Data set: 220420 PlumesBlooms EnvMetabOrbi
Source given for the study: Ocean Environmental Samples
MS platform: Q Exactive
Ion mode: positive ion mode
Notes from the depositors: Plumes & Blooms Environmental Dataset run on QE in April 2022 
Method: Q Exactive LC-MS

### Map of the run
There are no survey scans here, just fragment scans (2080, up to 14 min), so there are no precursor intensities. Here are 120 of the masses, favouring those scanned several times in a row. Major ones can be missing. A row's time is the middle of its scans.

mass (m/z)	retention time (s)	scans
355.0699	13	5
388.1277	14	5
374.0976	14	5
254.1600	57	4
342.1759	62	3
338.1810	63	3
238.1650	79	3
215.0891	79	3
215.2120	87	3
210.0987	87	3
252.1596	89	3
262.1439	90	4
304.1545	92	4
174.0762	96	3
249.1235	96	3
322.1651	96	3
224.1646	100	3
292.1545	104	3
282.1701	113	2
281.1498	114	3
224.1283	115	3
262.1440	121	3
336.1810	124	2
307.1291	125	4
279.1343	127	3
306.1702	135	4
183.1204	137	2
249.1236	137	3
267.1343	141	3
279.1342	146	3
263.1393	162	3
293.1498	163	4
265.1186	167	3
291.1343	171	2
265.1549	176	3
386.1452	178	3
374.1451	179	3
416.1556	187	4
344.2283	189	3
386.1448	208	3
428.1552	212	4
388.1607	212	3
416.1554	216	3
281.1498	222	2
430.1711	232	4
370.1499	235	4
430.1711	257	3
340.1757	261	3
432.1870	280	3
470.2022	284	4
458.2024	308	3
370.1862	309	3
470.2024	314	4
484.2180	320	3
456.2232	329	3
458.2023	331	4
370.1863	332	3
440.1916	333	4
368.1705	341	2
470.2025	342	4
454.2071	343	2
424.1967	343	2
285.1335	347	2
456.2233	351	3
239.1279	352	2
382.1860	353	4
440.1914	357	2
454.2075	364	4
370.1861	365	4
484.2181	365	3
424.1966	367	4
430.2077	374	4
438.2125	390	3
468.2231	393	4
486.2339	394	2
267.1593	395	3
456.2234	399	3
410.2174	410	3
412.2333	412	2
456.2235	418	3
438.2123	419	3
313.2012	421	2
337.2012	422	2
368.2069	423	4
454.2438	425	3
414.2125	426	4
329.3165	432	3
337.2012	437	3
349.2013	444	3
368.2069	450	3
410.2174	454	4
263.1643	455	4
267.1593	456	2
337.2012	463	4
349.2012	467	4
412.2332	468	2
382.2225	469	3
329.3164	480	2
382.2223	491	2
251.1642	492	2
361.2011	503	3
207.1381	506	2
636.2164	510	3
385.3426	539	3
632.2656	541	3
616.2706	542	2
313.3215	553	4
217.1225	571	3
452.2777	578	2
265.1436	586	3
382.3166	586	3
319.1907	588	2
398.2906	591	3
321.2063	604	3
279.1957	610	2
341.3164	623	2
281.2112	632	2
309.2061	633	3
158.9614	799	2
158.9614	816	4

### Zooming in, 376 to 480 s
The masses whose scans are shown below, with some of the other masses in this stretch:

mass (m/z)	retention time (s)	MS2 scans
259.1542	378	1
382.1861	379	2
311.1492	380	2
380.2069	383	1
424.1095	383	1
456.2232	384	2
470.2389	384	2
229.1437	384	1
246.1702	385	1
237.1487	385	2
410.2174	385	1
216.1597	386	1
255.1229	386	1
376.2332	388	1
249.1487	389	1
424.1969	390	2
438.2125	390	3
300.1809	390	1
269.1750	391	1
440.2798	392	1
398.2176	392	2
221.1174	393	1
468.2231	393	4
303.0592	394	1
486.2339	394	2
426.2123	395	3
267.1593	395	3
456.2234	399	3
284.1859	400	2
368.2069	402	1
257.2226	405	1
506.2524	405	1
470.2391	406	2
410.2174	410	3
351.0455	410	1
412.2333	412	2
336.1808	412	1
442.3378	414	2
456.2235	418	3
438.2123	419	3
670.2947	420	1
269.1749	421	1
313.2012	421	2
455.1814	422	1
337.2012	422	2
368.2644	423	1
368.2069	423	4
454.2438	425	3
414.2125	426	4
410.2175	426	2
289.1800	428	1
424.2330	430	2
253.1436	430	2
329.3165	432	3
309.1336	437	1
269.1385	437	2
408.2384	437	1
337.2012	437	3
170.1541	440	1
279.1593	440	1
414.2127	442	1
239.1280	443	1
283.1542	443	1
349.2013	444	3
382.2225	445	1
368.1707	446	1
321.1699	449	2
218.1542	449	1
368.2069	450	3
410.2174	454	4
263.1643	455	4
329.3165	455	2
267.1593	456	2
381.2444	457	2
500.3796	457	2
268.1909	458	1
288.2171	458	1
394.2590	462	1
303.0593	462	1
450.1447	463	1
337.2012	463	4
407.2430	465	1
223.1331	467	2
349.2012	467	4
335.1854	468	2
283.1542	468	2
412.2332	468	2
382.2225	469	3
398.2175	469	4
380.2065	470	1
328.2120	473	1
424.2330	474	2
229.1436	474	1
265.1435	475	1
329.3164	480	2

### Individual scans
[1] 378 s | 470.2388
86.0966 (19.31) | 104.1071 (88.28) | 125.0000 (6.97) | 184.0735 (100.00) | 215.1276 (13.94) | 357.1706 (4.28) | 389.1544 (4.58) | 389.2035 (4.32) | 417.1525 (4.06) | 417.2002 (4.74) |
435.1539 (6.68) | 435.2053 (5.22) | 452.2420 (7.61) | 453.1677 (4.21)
Ranked ion formulas (unconfirmed): C23H36NO9+, score 0.52. Under C23H36NO9+: assigned product ions: 357.1706 C21H25O5+, 215.1276 C11H19O4+. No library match.

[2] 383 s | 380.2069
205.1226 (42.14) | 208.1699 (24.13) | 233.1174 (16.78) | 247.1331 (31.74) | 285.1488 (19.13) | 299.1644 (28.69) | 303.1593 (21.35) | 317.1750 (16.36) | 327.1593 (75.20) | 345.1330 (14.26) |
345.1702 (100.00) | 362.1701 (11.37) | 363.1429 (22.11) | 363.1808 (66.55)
The ion is C20H30NO6+. Estimated probability 1.00.
Annotated peaks:
- m/z 205.1226 C13H17O2+
- m/z 208.1699 C13H22NO+
- m/z 233.1174 C14H17O3+
- m/z 247.1331 C15H19O3+
- m/z 285.1488 C18H21O3+
- m/z 299.1644 C19H23O3+
- m/z 303.1593 C18H23O4+ (loss of C2H7NO2)
- m/z 317.1750 C19H25O4+ (loss of CH5NO2)
- m/z 327.1593 C20H23O4+ (loss of 2 H2O + NH3)
- m/z 345.1702 C20H25O5+ (loss of H2O + NH3)
- m/z 363.1808 C20H27O6+ (loss of NH3)

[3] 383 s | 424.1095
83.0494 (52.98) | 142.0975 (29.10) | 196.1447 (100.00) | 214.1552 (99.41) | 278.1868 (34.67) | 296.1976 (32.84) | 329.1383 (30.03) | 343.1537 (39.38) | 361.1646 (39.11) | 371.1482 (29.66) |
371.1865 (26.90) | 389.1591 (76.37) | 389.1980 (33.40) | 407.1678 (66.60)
Small ions: 142.0975 C6H12N3O+, 83.0494 C5H7O+. No confident formula. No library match.

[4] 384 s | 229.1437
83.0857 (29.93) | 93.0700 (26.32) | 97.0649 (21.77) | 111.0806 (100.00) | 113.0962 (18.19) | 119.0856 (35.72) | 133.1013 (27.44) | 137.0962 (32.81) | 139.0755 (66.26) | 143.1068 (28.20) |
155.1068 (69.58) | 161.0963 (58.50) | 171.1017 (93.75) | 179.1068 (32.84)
The ion is C12H21O4+. Estimated probability 1.00.
Annotated peaks:
- m/z 83.0857 C6H11+
- m/z 93.0700 C7H9+
- m/z 97.0649 C6H9O+
- m/z 111.0806 C7H11O+
- m/z 113.0962 C7H13O+
- m/z 119.0856 C9H11+
- m/z 133.1013 C10H13+
- m/z 137.0962 C9H13O+ (loss of C3H8O3)
- m/z 139.0755 C8H11O2+ (loss of C4H10O2)
- m/z 143.1068 C8H15O2+ (loss of C4H6O2)
- m/z 155.1068 C9H15O2+ (loss of C3H6O2)
- m/z 161.0963 C11H13O+
- m/z 171.1017 C9H15O3+ (loss of C3H6O)
- m/z 179.1068 C11H15O2+

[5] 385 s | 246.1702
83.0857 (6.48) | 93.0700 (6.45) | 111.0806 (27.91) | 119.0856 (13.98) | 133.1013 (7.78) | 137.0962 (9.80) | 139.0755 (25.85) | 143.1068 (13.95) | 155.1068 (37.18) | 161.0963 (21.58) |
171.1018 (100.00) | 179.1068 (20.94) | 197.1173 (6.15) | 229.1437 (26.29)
The ion is C12H24NO4+. Estimated probability 1.00.
Annotated peaks:
- m/z 83.0857 C6H11+
- m/z 93.0700 C7H9+
- m/z 111.0806 C7H11O+
- m/z 119.0856 C9H11+
- m/z 133.1013 C10H13+
- m/z 137.0962 C9H13O+
- m/z 143.1068 C8H15O2+
- m/z 155.1068 C9H15O2+ (loss of C3H9NO2)
- m/z 161.0963 C11H13O+
- m/z 171.1018 C9H15O3+ (loss of C3H9NO)
- m/z 179.1068 C11H15O2+
- m/z 197.1173 C11H17O3+
- m/z 229.1437 C12H21O4+ (loss of NH3)

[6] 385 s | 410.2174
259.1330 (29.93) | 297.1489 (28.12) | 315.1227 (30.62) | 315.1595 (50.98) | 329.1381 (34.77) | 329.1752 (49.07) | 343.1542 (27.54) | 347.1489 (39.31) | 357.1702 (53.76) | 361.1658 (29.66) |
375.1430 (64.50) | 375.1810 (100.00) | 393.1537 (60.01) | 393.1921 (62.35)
Ion C21H32NO7+, likely [M+NH4]+ of C21H28O7; structure open. Estimated probability 0.96.
Annotated peaks:
- m/z 259.1330 C16H19O3+
- m/z 297.1489 C19H21O3+
- m/z 315.1227 C18H19O5+
- m/z 315.1595 C19H23O4+
- m/z 329.1381 C19H21O5+
- m/z 329.1752 C20H25O4+
- m/z 343.1542 C20H23O5+
- m/z 347.1489 C19H23O6+
- m/z 357.1702 C21H25O5+ (loss of 2 H2O + NH3)
- m/z 361.1658 C20H25O6+
- m/z 375.1810 C21H27O6+ (loss of H2O + NH3)
- m/z 393.1921 C21H29O7+ (loss of NH3)

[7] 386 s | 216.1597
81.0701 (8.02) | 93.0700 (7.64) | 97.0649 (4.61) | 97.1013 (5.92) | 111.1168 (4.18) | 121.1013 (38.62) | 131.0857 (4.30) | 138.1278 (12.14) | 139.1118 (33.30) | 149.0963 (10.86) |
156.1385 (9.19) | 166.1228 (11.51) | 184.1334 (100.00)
Ion C11H22NO3+, likely [M+H]+ of C11H21NO3; structure open. Estimated probability 1.00.
Annotated peaks:
- m/z 81.0701 C6H9+
- m/z 93.0700 C7H9+
- m/z 97.0649 C6H9O+
- m/z 97.1013 C7H13+
- m/z 111.1168 C8H15+
- m/z 121.1013 C9H13+
- m/z 131.0857 C10H11+
- m/z 138.1278 C9H16N+ (loss of C2H6O3)
- m/z 139.1118 C9H15O+ (loss of C2H7NO2)
- m/z 149.0963 C10H13O+
- m/z 156.1385 C9H18NO+ (loss of C2H4O2)
- m/z 166.1228 C10H16NO+
- m/z 184.1334 C10H18NO2+ (loss of CH4O)

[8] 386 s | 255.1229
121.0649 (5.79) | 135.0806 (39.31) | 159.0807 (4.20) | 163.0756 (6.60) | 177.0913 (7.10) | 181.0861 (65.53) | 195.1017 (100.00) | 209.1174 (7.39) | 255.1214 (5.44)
The ion is C13H19O5+. Estimated probability 1.00.
Annotated peaks:
- m/z 121.0649 C8H9O+
- m/z 135.0806 C9H11O+
- m/z 159.0807 C11H11O+
- m/z 163.0756 C10H11O2+ (loss of C3H8O3)
- m/z 177.0913 C11H13O2+ (loss of C2H6O3)
- m/z 181.0861 C10H13O3+ (loss of C3H6O2)
- m/z 195.1017 C11H15O3+ (loss of C2H4O2)
- m/z 209.1174 C12H17O3+ (loss of CH2O2)
- m/z 255.1214 C13H19O5+ precursor

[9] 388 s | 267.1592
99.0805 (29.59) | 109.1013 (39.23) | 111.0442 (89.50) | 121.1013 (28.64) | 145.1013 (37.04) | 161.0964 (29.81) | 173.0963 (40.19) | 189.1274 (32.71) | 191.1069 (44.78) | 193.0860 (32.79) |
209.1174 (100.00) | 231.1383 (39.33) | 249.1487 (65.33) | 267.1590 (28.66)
The ion is C15H23O4+. Estimated probability 1.00.
Annotated peaks:
- m/z 99.0805 C6H11O+
- m/z 109.1013 C8H13+
- m/z 111.0442 C6H7O2+
- m/z 121.1013 C9H13+
- m/z 145.1013 C11H13+
- m/z 161.0964 C11H13O+
- m/z 173.0963 C12H13O+
- m/z 189.1274 C13H17O+ (loss of C2H6O3)
- m/z 191.1069 C12H15O2+ (loss of C3H8O2)
- m/z 193.0860 C11H13O3+ (loss of C4H10O)
- m/z 209.1174 C12H17O3+ (loss of C3H6O)
- m/z 231.1383 C15H19O2+ (loss of 2 H2O)
- m/z 249.1487 C15H21O3+ (loss of H2O)
- m/z 267.1590 C15H23O4+ precursor

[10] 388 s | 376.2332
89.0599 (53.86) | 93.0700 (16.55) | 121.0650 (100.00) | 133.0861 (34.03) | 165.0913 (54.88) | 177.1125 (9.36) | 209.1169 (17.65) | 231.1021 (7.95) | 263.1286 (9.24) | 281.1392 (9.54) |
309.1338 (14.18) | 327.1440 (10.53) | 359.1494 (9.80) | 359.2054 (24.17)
Likely OCCOCCOCCOCCOCCOCCOc1ccccc1 (C18H30O7, [M+NH4]+). Estimated probability 0.74.
Annotated peaks:
- m/z 89.0599 C4H9O2+ from *CCOCCO
- m/z 93.0700 C7H9+
- m/z 121.0650 C8H9O+ from *CCOc1ccccc1
- m/z 133.0861 C6H13O3+ from *CCOCCOCCO
- m/z 165.0913 C10H13O2+ from *CCOCCOc1ccccc1
- m/z 177.1125 C8H17O4+ from *CCOCCOCCOCCO
- m/z 263.1286 C15H19O4+
- m/z 281.1392 C15H21O5+
Chance of each structure for C18H30O7 [M+NH4]+:
- OCCOCCOCCOCCOCCOCCOc1ccccc1 74%
- other 26%

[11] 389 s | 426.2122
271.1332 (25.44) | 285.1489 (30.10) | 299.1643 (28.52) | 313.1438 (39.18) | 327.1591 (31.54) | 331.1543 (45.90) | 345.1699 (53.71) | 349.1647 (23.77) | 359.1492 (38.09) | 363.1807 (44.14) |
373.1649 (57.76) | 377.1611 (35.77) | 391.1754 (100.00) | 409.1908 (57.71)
Ion C21H32NO8+, likely [M+NH4]+ of C21H28O8; structure open. Estimated probability 0.96.
Annotated peaks:
- m/z 285.1489 C18H21O3+
- m/z 299.1643 C19H23O3+
- m/z 313.1438 C19H21O4+
- m/z 327.1591 C20H23O4+
- m/z 331.1543 C19H23O5+
- m/z 345.1699 C20H25O5+
- m/z 349.1647 C19H25O6+ (loss of C2H7NO2)
- m/z 359.1492 C20H23O6+
- m/z 363.1807 C20H27O6+ (loss of CH5NO2)
- m/z 373.1649 C21H25O6+ (loss of 2 H2O + NH3)
- m/z 391.1754 C21H27O7+ (loss of H2O + NH3)

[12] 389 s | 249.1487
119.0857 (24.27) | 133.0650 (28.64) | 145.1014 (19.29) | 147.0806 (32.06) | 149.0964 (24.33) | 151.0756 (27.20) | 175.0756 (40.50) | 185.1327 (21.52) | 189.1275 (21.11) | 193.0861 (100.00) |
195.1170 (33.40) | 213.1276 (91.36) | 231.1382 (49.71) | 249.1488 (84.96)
The ion is C15H21O3+. Estimated probability 1.00.
Annotated peaks:
- m/z 119.0857 C9H11+
- m/z 133.0650 C9H9O+
- m/z 145.1014 C11H13+
- m/z 147.0806 C10H11O+
- m/z 149.0964 C10H13O+
- m/z 151.0756 C9H11O2+ (loss of C6H10O)
- m/z 175.0756 C11H11O2+ (loss of C4H10O)
- m/z 185.1327 C14H17+ (loss of CH2O2 + H2O)
- m/z 189.1275 C13H17O+ (loss of C2H4O2)
- m/z 193.0861 C11H13O3+ (loss of C4H8)
- m/z 195.1170 C15H15+ (loss of 3 H2O)
- m/z 213.1276 C15H17O+ (loss of 2 H2O)
- m/z 231.1382 C15H19O2+ (loss of H2O)
- m/z 249.1488 C15H21O3+ precursor

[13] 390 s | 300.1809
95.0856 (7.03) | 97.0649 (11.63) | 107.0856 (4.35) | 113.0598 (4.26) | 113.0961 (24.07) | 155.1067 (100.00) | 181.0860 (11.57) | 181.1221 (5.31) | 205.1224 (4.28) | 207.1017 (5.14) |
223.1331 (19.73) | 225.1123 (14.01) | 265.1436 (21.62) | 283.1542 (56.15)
Ion C15H26NO5+, likely [M+NH4]+ of C15H22O5; structure open. Estimated probability 0.99.
Annotated peaks:
- m/z 95.0856 C7H11+
- m/z 97.0649 C6H9O+
- m/z 107.0856 C8H11+
- m/z 113.0598 C6H9O2+
- m/z 113.0961 C7H13O+
- m/z 155.1067 C9H15O2+
- m/z 181.0860 C10H13O3+
- m/z 181.1221 C11H17O2+
- m/z 205.1224 C13H17O2+
- m/z 207.1017 C12H15O3+
- m/z 223.1331 C13H19O3+ (loss of C2H7NO2)
- m/z 225.1123 C12H17O4+ (loss of C3H9NO)
- m/z 265.1436 C15H21O4+ (loss of H2O + NH3)
- m/z 283.1542 C15H23O5+ (loss of NH3)

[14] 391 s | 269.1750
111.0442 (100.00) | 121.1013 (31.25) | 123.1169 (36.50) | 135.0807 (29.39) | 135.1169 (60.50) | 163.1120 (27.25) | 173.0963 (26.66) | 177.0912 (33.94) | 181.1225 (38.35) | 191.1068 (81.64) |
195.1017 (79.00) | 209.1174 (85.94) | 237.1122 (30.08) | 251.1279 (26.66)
The ion is C15H25O4+. Estimated probability 1.00.
Annotated peaks:
- m/z 111.0442 C6H7O2+
- m/z 121.1013 C9H13+
- m/z 123.1169 C9H15+
- m/z 135.0807 C9H11O+
- m/z 135.1169 C10H15+
- m/z 163.1120 C11H15O+
- m/z 173.0963 C12H13O+
- m/z 181.1225 C11H17O2+ (loss of C4H8O2)
- m/z 191.1068 C12H15O2+
- m/z 195.1017 C11H15O3+ (loss of C4H10O)
- m/z 209.1174 C12H17O3+ (loss of C3H8O)

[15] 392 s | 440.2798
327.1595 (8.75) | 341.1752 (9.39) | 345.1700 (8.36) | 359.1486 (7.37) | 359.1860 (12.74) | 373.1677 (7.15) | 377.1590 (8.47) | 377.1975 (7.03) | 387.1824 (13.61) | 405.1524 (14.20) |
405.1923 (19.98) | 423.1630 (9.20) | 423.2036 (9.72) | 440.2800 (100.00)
No confident formula. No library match.

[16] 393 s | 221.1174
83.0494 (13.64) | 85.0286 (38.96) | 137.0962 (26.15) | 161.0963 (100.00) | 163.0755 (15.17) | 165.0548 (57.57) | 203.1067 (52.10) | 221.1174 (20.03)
The ion is C13H17O3+. Estimated probability 1.00.
Annotated peaks:
- m/z 83.0494 C5H7O+
- m/z 85.0286 C4H5O2+
- m/z 137.0962 C9H13O+ (loss of C4H4O2)
- m/z 161.0963 C11H13O+ (loss of C2H4O2)
- m/z 163.0755 C10H11O2+ (loss of C3H6O)
- m/z 165.0548 C9H9O3+ (loss of C4H8)
- m/z 203.1067 C13H15O2+ (loss of H2O)
- m/z 221.1174 C13H17O3+ precursor

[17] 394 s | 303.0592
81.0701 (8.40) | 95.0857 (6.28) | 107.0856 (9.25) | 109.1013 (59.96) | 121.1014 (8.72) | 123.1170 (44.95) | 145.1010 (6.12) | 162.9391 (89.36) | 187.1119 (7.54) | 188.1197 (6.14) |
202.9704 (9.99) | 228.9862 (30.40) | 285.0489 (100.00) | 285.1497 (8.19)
Ion C13H20BrO3+, likely [M+H]+ of C13H19BrO3; structure open. Estimated probability 0.94.
Annotated peaks:
- m/z 81.0701 C6H9+
- m/z 95.0857 C7H11+
- m/z 107.0856 C8H11+
- m/z 109.1013 C8H13+
- m/z 121.1014 C9H13+
- m/z 123.1170 C9H15+
- m/z 145.1010 C11H13+
- m/z 162.9391 C4H4BrO2+
- m/z 187.1119 C13H15O+
- m/z 202.9704 C7H8BrO2+
- m/z 228.9862 C9H10BrO2+ (loss of C4H10O)
- m/z 285.0489 C13H18BrO2+ (loss of H2O)

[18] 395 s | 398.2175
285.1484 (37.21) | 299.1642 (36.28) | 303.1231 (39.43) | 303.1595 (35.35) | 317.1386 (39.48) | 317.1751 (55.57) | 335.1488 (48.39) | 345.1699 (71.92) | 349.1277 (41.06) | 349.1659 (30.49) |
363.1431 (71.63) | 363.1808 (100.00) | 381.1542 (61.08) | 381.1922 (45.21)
Ion C20H32NO7+, likely [M+NH4]+ of C20H28O7; structure open. Estimated probability 0.99.
Annotated peaks:
- m/z 285.1484 C18H21O3+
- m/z 299.1642 C19H23O3+
- m/z 303.1231 C17H19O5+
- m/z 303.1595 C18H23O4+
- m/z 317.1386 C18H21O5+
- m/z 317.1751 C19H25O4+
- m/z 335.1488 C18H23O6+
- m/z 345.1699 C20H25O5+ (loss of 2 H2O + NH3)
- m/z 349.1659 C19H25O6+
- m/z 363.1808 C20H27O6+ (loss of H2O + NH3)
- m/z 381.1922 C20H29O7+ (loss of NH3)

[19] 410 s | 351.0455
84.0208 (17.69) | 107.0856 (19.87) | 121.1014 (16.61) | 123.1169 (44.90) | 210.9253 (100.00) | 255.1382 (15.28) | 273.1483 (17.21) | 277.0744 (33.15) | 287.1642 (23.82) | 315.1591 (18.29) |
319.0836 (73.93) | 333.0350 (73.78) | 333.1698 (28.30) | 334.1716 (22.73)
Neutral losses: H2O to 333.0350. Small ions: 123.1169 C9H15+, 121.1014 C9H13+, 107.0856 C8H11+. No confident formula. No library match.

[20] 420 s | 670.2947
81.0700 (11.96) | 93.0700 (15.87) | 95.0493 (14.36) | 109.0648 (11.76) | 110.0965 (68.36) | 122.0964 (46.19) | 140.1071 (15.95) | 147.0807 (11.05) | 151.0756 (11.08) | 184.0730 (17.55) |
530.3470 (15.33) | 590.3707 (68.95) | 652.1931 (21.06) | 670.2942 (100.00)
Small ions: 151.0756 C9H11O2+, 140.1071 C8H14NO+, 122.0964 C8H12N+, 110.0965 C7H12N+, 109.0648 C7H9O+, 95.0493 C6H7O+, 93.0700 C7H9+, 81.0700 C6H9+. No confident formula. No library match.

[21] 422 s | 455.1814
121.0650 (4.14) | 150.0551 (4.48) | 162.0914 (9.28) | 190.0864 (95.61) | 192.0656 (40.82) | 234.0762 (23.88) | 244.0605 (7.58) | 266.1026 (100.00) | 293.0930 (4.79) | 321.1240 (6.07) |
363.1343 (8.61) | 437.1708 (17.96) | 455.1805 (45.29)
C24H27N2O7+ fits the precursor's mass; [M+H]+ of C24H26N2O7. Structure not assigned.
Annotated peaks:
- m/z 121.0650 C8H9O+
- m/z 150.0551 C8H8NO2+
- m/z 162.0914 C10H12NO+
- m/z 190.0864 C11H12NO2+
- m/z 192.0656 C10H10NO3+
- m/z 234.0762 C12H12NO4+
- m/z 244.0605 C13H10NO4+
- m/z 266.1026 C13H16NO5+
- m/z 293.0930 C17H13N2O3+
- m/z 321.1240 C19H17N2O3+
- m/z 363.1343 C21H19N2O4+ (loss of C3H8O3)
- m/z 437.1708 C24H25N2O6+ (loss of H2O)
- m/z 455.1805 C24H27N2O7+ precursor

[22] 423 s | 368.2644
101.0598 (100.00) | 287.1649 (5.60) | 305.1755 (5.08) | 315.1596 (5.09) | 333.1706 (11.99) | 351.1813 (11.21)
Ion C17H38NO7+, likely [M+NH4]+ of C17H34O7; structure open. Estimated probability 0.90.
Annotated peaks:
- m/z 101.0598 C5H9O2+

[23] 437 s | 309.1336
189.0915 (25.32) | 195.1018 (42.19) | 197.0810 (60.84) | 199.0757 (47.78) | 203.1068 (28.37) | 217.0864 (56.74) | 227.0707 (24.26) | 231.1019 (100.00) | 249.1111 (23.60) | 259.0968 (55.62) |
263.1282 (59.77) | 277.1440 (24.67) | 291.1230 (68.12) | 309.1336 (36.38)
Ion C16H21O6+, likely [M+H]+ of C16H20O6; structure open. Estimated probability 0.97.
Annotated peaks:
- m/z 189.0915 C12H13O2+
- m/z 195.1018 C11H15O3+
- m/z 197.0810 C10H13O4+
- m/z 199.0757 C13H11O2+
- m/z 203.1068 C13H15O2+
- m/z 217.0864 C13H13O3+ (loss of C3H8O3)
- m/z 227.0707 C14H11O3+
- m/z 231.1019 C14H15O3+ (loss of C2H6O3)
- m/z 259.0968 C15H15O4+
- m/z 263.1282 C15H19O4+ (loss of CH2O2)
- m/z 291.1230 C16H19O5+ (loss of H2O)
- m/z 309.1336 C16H21O6+ precursor

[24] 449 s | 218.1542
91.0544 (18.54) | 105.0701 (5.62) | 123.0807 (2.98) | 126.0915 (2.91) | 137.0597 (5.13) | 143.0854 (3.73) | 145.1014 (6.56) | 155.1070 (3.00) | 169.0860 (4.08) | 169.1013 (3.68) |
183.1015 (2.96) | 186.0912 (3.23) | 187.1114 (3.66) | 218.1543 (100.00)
The ion is C14H20NO+. Estimated probability 0.92.
Annotated peaks:
- m/z 91.0544 C7H7+
- m/z 105.0701 C8H9+
- m/z 123.0807 C8H11O+ (loss of C6H9N)
- m/z 126.0915 C7H12NO+ (loss of C7H8)
- m/z 143.0854 C11H11+ (loss of C3H9NO)
- m/z 145.1014 C11H13+ (loss of C3H7NO)
- m/z 169.1013 C13H13+
- m/z 187.1114 C13H15O+ (loss of CH5N)
- m/z 218.1543 C14H20NO+ precursor

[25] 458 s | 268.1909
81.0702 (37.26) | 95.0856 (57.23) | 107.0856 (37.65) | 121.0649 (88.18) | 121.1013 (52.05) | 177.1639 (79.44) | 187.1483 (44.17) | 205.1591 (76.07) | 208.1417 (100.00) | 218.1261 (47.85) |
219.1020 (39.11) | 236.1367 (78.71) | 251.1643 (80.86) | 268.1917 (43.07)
Ion C15H26NO3+, likely [M+NH4]+ of C15H22O3; structure open. Estimated probability 0.90.
Annotated peaks:
- m/z 81.0702 C6H9+
- m/z 95.0856 C7H11+
- m/z 107.0856 C8H11+
- m/z 121.0649 C8H9O+
- m/z 121.1013 C9H13+
- m/z 177.1639 C13H21+ (loss of C2H5NO3)
- m/z 187.1483 C14H19+
- m/z 205.1591 C14H21O+ (loss of CH5NO2)
- m/z 251.1643 C15H23O3+ (loss of NH3)
- m/z 268.1917 C15H26NO3+ precursor

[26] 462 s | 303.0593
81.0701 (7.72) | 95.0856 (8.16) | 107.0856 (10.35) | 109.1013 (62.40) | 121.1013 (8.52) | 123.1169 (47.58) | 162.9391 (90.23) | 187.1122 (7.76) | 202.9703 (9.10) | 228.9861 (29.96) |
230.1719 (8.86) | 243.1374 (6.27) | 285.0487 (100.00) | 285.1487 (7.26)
Ion C13H20BrO3+, likely [M+H]+ of C13H19BrO3; structure open. Estimated probability 0.94.
Annotated peaks:
- m/z 81.0701 C6H9+
- m/z 95.0856 C7H11+
- m/z 107.0856 C8H11+
- m/z 109.1013 C8H13+
- m/z 121.1013 C9H13+
- m/z 123.1169 C9H15+
- m/z 162.9391 C4H4BrO2+
- m/z 187.1122 C13H15O+
- m/z 202.9703 C7H8BrO2+
- m/z 228.9861 C9H10BrO2+ (loss of C4H10O)
- m/z 285.0487 C13H18BrO2+ (loss of H2O)

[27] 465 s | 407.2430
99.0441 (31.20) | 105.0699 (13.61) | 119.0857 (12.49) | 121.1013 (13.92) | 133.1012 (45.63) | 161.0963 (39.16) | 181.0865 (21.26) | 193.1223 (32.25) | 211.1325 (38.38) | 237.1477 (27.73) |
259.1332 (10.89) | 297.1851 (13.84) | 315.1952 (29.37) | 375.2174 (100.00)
Ion C23H35O6+, likely [M+H]+ of C23H34O6; structure open. Estimated probability 0.95.
Annotated peaks:
- m/z 99.0441 C5H7O2+
- m/z 105.0699 C8H9+
- m/z 119.0857 C9H11+
- m/z 121.1013 C9H13+
- m/z 133.1012 C10H13+
- m/z 161.0963 C11H13O+
- m/z 181.0865 C10H13O3+
- m/z 193.1223 C12H17O2+
- m/z 211.1325 C12H19O3+
- m/z 259.1332 C16H19O3+
- m/z 297.1851 C20H25O2+
- m/z 315.1952 C20H27O3+ (loss of C3H8O3)
- m/z 375.2174 C22H31O5+ (loss of CH4O)

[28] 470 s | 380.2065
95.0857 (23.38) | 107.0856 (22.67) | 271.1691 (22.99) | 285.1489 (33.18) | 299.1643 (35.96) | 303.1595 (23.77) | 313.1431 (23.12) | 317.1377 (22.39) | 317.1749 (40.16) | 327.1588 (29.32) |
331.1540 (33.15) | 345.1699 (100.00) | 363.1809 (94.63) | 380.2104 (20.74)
Ion C20H30NO6+, likely [M+NH4]+ of C20H26O6; structure open. Estimated probability 0.95.
Annotated peaks:
- m/z 95.0857 C7H11+
- m/z 107.0856 C8H11+
- m/z 271.1691 C18H23O2+
- m/z 285.1489 C18H21O3+
- m/z 299.1643 C19H23O3+
- m/z 303.1595 C18H23O4+ (loss of C2H7NO2)
- m/z 313.1431 C19H21O4+
- m/z 317.1377 C18H21O5+
- m/z 317.1749 C19H25O4+ (loss of CH5NO2)
- m/z 327.1588 C20H23O4+ (loss of 2 H2O + NH3)
- m/z 331.1540 C19H23O5+
- m/z 345.1699 C20H25O5+ (loss of H2O + NH3)
- m/z 363.1809 C20H27O6+ (loss of NH3)
- m/z 380.2104 C20H30NO6+ precursor

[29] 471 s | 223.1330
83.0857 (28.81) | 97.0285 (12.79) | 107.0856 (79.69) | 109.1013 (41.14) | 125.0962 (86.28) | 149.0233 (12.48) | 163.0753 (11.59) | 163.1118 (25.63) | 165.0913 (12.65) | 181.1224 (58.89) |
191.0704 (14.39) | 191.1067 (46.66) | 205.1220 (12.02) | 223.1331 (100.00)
The ion is C13H19O3+. Estimated probability 1.00.
Annotated peaks:
- m/z 83.0857 C6H11+
- m/z 97.0285 C5H5O2+
- m/z 107.0856 C8H11+
- m/z 109.1013 C8H13+
- m/z 125.0962 C8H13O+ (loss of C5H6O2)
- m/z 163.0753 C10H11O2+ (loss of C3H8O)
- m/z 163.1118 C11H15O+ (loss of C2H4O2)
- m/z 165.0913 C10H13O2+ (loss of C3H6O)
- m/z 181.1224 C11H17O2+ (loss of C2H2O)
- m/z 191.1067 C12H15O2+ (loss of CH4O)
- m/z 205.1220 C13H17O2+ (loss of H2O)
- m/z 223.1331 C13H19O3+ precursor

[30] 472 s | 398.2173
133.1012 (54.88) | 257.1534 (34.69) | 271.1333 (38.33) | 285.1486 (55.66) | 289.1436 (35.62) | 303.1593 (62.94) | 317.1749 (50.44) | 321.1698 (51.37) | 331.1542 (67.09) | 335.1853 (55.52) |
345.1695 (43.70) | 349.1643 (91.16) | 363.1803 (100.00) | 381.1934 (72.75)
The ion is C20H32NO7+. Estimated probability 1.00.
Annotated peaks:
- m/z 133.1012 C10H13+
- m/z 257.1534 C17H21O2+
- m/z 271.1333 C17H19O3+
- m/z 285.1486 C18H21O3+
- m/z 289.1436 C17H21O4+
- m/z 303.1593 C18H23O4+
- m/z 317.1749 C19H25O4+
- m/z 321.1698 C18H25O5+ (loss of C2H7NO2)
- m/z 331.1542 C19H23O5+
- m/z 335.1853 C19H27O5+ (loss of CH5NO2)
- m/z 345.1695 C20H25O5+ (loss of 2 H2O + NH3)
- m/z 349.1643 C19H25O6+
- m/z 363.1803 C20H27O6+ (loss of H2O + NH3)

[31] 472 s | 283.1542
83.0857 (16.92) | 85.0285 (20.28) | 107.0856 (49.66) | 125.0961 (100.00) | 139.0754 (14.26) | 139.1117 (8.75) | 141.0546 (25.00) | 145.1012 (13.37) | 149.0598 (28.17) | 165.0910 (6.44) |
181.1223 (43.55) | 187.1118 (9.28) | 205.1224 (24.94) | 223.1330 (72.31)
The ion is C15H23O5+. Estimated probability 1.00.
Annotated peaks:
- m/z 83.0857 C6H11+
- m/z 85.0285 C4H5O2+
- m/z 107.0856 C8H11+
- m/z 125.0961 C8H13O+
- m/z 139.0754 C8H11O2+
- m/z 139.1117 C9H15O+
- m/z 141.0546 C7H9O3+
- m/z 145.1012 C11H13+
- m/z 149.0598 C9H9O2+
- m/z 165.0910 C10H13O2+
- m/z 181.1223 C11H17O2+
- m/z 187.1118 C13H15O+
- m/z 205.1224 C13H17O2+ (loss of C2H6O3)
- m/z 223.1330 C13H19O3+ (loss of C2H4O2)

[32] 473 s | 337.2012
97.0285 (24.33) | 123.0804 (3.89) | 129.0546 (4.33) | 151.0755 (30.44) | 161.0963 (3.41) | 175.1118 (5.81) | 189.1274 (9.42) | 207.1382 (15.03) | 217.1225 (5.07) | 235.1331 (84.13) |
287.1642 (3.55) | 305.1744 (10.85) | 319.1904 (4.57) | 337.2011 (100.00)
Ion C19H29O5+, likely [M+H]+ of C19H28O5; structure open. Estimated probability 0.84.
Annotated peaks:
- m/z 97.0285 C5H5O2+
- m/z 123.0804 C8H11O+
- m/z 129.0546 C6H9O3+
- m/z 151.0755 C9H11O2+
- m/z 161.0963 C11H13O+
- m/z 175.1118 C12H15O+
- m/z 189.1274 C13H17O+
- m/z 207.1382 C13H19O2+
- m/z 217.1225 C14H17O2+
- m/z 235.1331 C14H19O3+
- m/z 287.1642 C18H23O3+
- m/z 305.1744 C18H25O4+ (loss of CH4O)
- m/z 319.1904 C19H27O4+ (loss of H2O)
- m/z 337.2011 C19H29O5+ precursor

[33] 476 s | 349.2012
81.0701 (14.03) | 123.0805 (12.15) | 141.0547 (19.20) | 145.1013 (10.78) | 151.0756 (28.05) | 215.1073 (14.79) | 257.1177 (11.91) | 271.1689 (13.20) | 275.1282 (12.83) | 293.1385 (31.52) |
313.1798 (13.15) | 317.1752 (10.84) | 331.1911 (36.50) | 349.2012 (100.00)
The ion is C20H29O5+. Estimated probability 1.00.
Annotated peaks:
- m/z 81.0701 C6H9+
- m/z 123.0805 C8H11O+
- m/z 141.0547 C7H9O3+
- m/z 145.1013 C11H13+
- m/z 151.0756 C9H11O2+
- m/z 215.1073 C14H15O2+
- m/z 271.1689 C18H23O2+ (loss of C2H6O3)
- m/z 275.1282 C16H19O4+ (loss of C4H10O)
- m/z 293.1385 C16H21O5+ (loss of C4H8)
- m/z 313.1798 C20H25O3+ (loss of 2 H2O)
- m/z 317.1752 C19H25O4+ (loss of CH4O)
- m/z 331.1911 C20H27O4+ (loss of H2O)
- m/z 349.2012 C20H29O5+ precursor

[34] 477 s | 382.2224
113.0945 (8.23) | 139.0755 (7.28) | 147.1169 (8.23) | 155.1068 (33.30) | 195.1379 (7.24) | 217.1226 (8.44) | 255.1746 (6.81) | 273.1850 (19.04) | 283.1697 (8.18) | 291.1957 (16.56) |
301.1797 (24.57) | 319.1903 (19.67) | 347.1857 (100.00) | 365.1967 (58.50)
Ion C20H32NO6+, likely [M+NH4]+ of C20H28O6; structure open. Estimated probability 0.98.
Annotated peaks:
- m/z 139.0755 C8H11O2+
- m/z 147.1169 C11H15+
- m/z 155.1068 C9H15O2+
- m/z 195.1379 C12H19O2+
- m/z 217.1226 C14H17O2+
- m/z 255.1746 C18H23O+
- m/z 273.1850 C18H25O2+
- m/z 283.1697 C19H23O2+
- m/z 291.1957 C18H27O3+ (loss of C2H5NO3)
- m/z 301.1797 C19H25O3+
- m/z 319.1903 C19H27O4+ (loss of CH5NO2)
- m/z 347.1857 C20H27O5+ (loss of H2O + NH3)
- m/z 365.1967 C20H29O6+ (loss of NH3)

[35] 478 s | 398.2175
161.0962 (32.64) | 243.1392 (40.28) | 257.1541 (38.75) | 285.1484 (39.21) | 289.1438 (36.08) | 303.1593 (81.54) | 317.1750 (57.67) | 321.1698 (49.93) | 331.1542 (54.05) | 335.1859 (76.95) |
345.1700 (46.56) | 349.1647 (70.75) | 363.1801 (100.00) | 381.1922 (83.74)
Ion C20H32NO7+, likely [M+NH4]+ of C20H28O7; structure open. Estimated probability 0.97.
Annotated peaks:
- m/z 161.0962 C11H13O+
- m/z 257.1541 C17H21O2+
- m/z 285.1484 C18H21O3+
- m/z 289.1438 C17H21O4+
- m/z 303.1593 C18H23O4+
- m/z 317.1750 C19H25O4+
- m/z 321.1698 C18H25O5+ (loss of C2H7NO2)
- m/z 331.1542 C19H23O5+
- m/z 335.1859 C19H27O5+ (loss of CH5NO2)
- m/z 345.1700 C20H25O5+ (loss of 2 H2O + NH3)
- m/z 349.1647 C19H25O6+
- m/z 363.1801 C20H27O6+ (loss of H2O + NH3)
- m/z 381.1922 C20H29O7+ (loss of NH3)

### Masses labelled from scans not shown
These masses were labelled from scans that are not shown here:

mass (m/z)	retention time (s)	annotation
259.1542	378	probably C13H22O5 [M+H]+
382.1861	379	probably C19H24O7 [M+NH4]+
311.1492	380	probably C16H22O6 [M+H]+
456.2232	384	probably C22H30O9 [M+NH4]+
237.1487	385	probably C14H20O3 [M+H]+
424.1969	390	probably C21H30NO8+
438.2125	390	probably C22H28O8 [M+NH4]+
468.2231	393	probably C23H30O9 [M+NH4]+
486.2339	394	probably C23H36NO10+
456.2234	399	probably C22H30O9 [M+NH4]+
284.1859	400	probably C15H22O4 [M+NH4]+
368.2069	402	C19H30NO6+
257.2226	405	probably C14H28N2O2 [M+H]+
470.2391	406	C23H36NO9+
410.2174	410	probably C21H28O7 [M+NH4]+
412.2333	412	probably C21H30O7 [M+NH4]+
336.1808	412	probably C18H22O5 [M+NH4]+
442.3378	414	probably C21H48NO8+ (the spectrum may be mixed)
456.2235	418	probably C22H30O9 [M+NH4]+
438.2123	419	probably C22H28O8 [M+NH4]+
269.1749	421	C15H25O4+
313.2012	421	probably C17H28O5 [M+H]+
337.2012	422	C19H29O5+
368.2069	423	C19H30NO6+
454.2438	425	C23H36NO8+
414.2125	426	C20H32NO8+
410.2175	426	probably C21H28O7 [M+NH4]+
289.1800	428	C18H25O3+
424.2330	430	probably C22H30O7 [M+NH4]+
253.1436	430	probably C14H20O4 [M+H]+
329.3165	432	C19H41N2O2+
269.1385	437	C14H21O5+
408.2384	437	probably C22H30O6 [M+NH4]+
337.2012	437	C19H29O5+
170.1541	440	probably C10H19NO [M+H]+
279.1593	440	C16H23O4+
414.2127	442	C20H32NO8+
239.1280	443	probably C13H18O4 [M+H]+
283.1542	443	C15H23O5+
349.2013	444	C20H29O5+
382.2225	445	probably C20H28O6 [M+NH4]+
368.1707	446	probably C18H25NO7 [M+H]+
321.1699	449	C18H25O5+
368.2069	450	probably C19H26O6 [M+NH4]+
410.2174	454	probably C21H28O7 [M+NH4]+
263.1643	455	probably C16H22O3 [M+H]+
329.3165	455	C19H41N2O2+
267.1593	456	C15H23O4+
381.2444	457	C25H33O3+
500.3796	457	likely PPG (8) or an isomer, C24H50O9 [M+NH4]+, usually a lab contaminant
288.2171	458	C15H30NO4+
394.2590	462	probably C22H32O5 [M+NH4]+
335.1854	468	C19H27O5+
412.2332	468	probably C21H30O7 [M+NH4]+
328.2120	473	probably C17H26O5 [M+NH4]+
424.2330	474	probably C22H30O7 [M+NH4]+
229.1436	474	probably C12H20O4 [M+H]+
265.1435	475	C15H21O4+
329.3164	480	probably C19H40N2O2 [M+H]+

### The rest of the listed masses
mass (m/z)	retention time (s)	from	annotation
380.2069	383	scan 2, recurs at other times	C20H30NO6+ (perhaps background, or a peak's tail)
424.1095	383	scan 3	not assigned
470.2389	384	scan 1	not assigned
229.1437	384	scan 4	C12H21O4+
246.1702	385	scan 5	C12H24NO4+
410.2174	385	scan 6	probably C21H28O7 [M+NH4]+
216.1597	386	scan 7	probably C11H21NO3 [M+H]+
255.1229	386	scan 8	C13H19O5+
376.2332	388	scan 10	likely OCCOCCOCCOCCOCCOCCOc1ccccc1, C18H30O7 [M+NH4]+, usually a lab contaminant
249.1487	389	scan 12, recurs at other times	C15H21O3+ (perhaps background, or a peak's tail)
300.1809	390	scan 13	probably C15H22O5 [M+NH4]+
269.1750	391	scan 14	C15H25O4+
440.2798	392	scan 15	not assigned
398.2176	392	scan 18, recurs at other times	probably C20H28O7 [M+NH4]+ (perhaps background, or a peak's tail)
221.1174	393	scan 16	C13H17O3+
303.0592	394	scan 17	probably C13H19BrO3 [M+H]+
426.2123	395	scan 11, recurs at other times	probably C21H28O8 [M+NH4]+ (perhaps background, or a peak's tail)
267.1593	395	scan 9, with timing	probably [M+H]+ of the molecule that gives 284.1859 (C15H22O4)
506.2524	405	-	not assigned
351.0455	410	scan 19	not assigned
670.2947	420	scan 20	not assigned
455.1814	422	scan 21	probably C24H26N2O7 [M+H]+
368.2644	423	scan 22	probably C17H34O7 [M+NH4]+
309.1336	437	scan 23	probably C16H20O6 [M+H]+
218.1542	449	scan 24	C14H20NO+
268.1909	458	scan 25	probably C15H22O3 [M+NH4]+
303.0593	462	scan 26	probably C13H19BrO3 [M+H]+
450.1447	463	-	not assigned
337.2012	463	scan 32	probably C19H28O5 [M+H]+
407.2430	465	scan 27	probably C23H34O6 [M+H]+
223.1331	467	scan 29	C13H19O3+
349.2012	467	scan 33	C20H29O5+
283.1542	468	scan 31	C15H23O5+
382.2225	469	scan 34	probably C20H28O6 [M+NH4]+
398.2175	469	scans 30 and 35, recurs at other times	probably C20H28O7 [M+NH4]+ (perhaps background, or a peak's tail)
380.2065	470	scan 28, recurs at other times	probably C20H26O6 [M+NH4]+ (perhaps background, or a peak's tail)

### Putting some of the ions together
- At 400 s, 2 masses probably come from one molecule, C15H22O4: 284.1859 [M+NH4]+ and 267.1593 [M+H]+.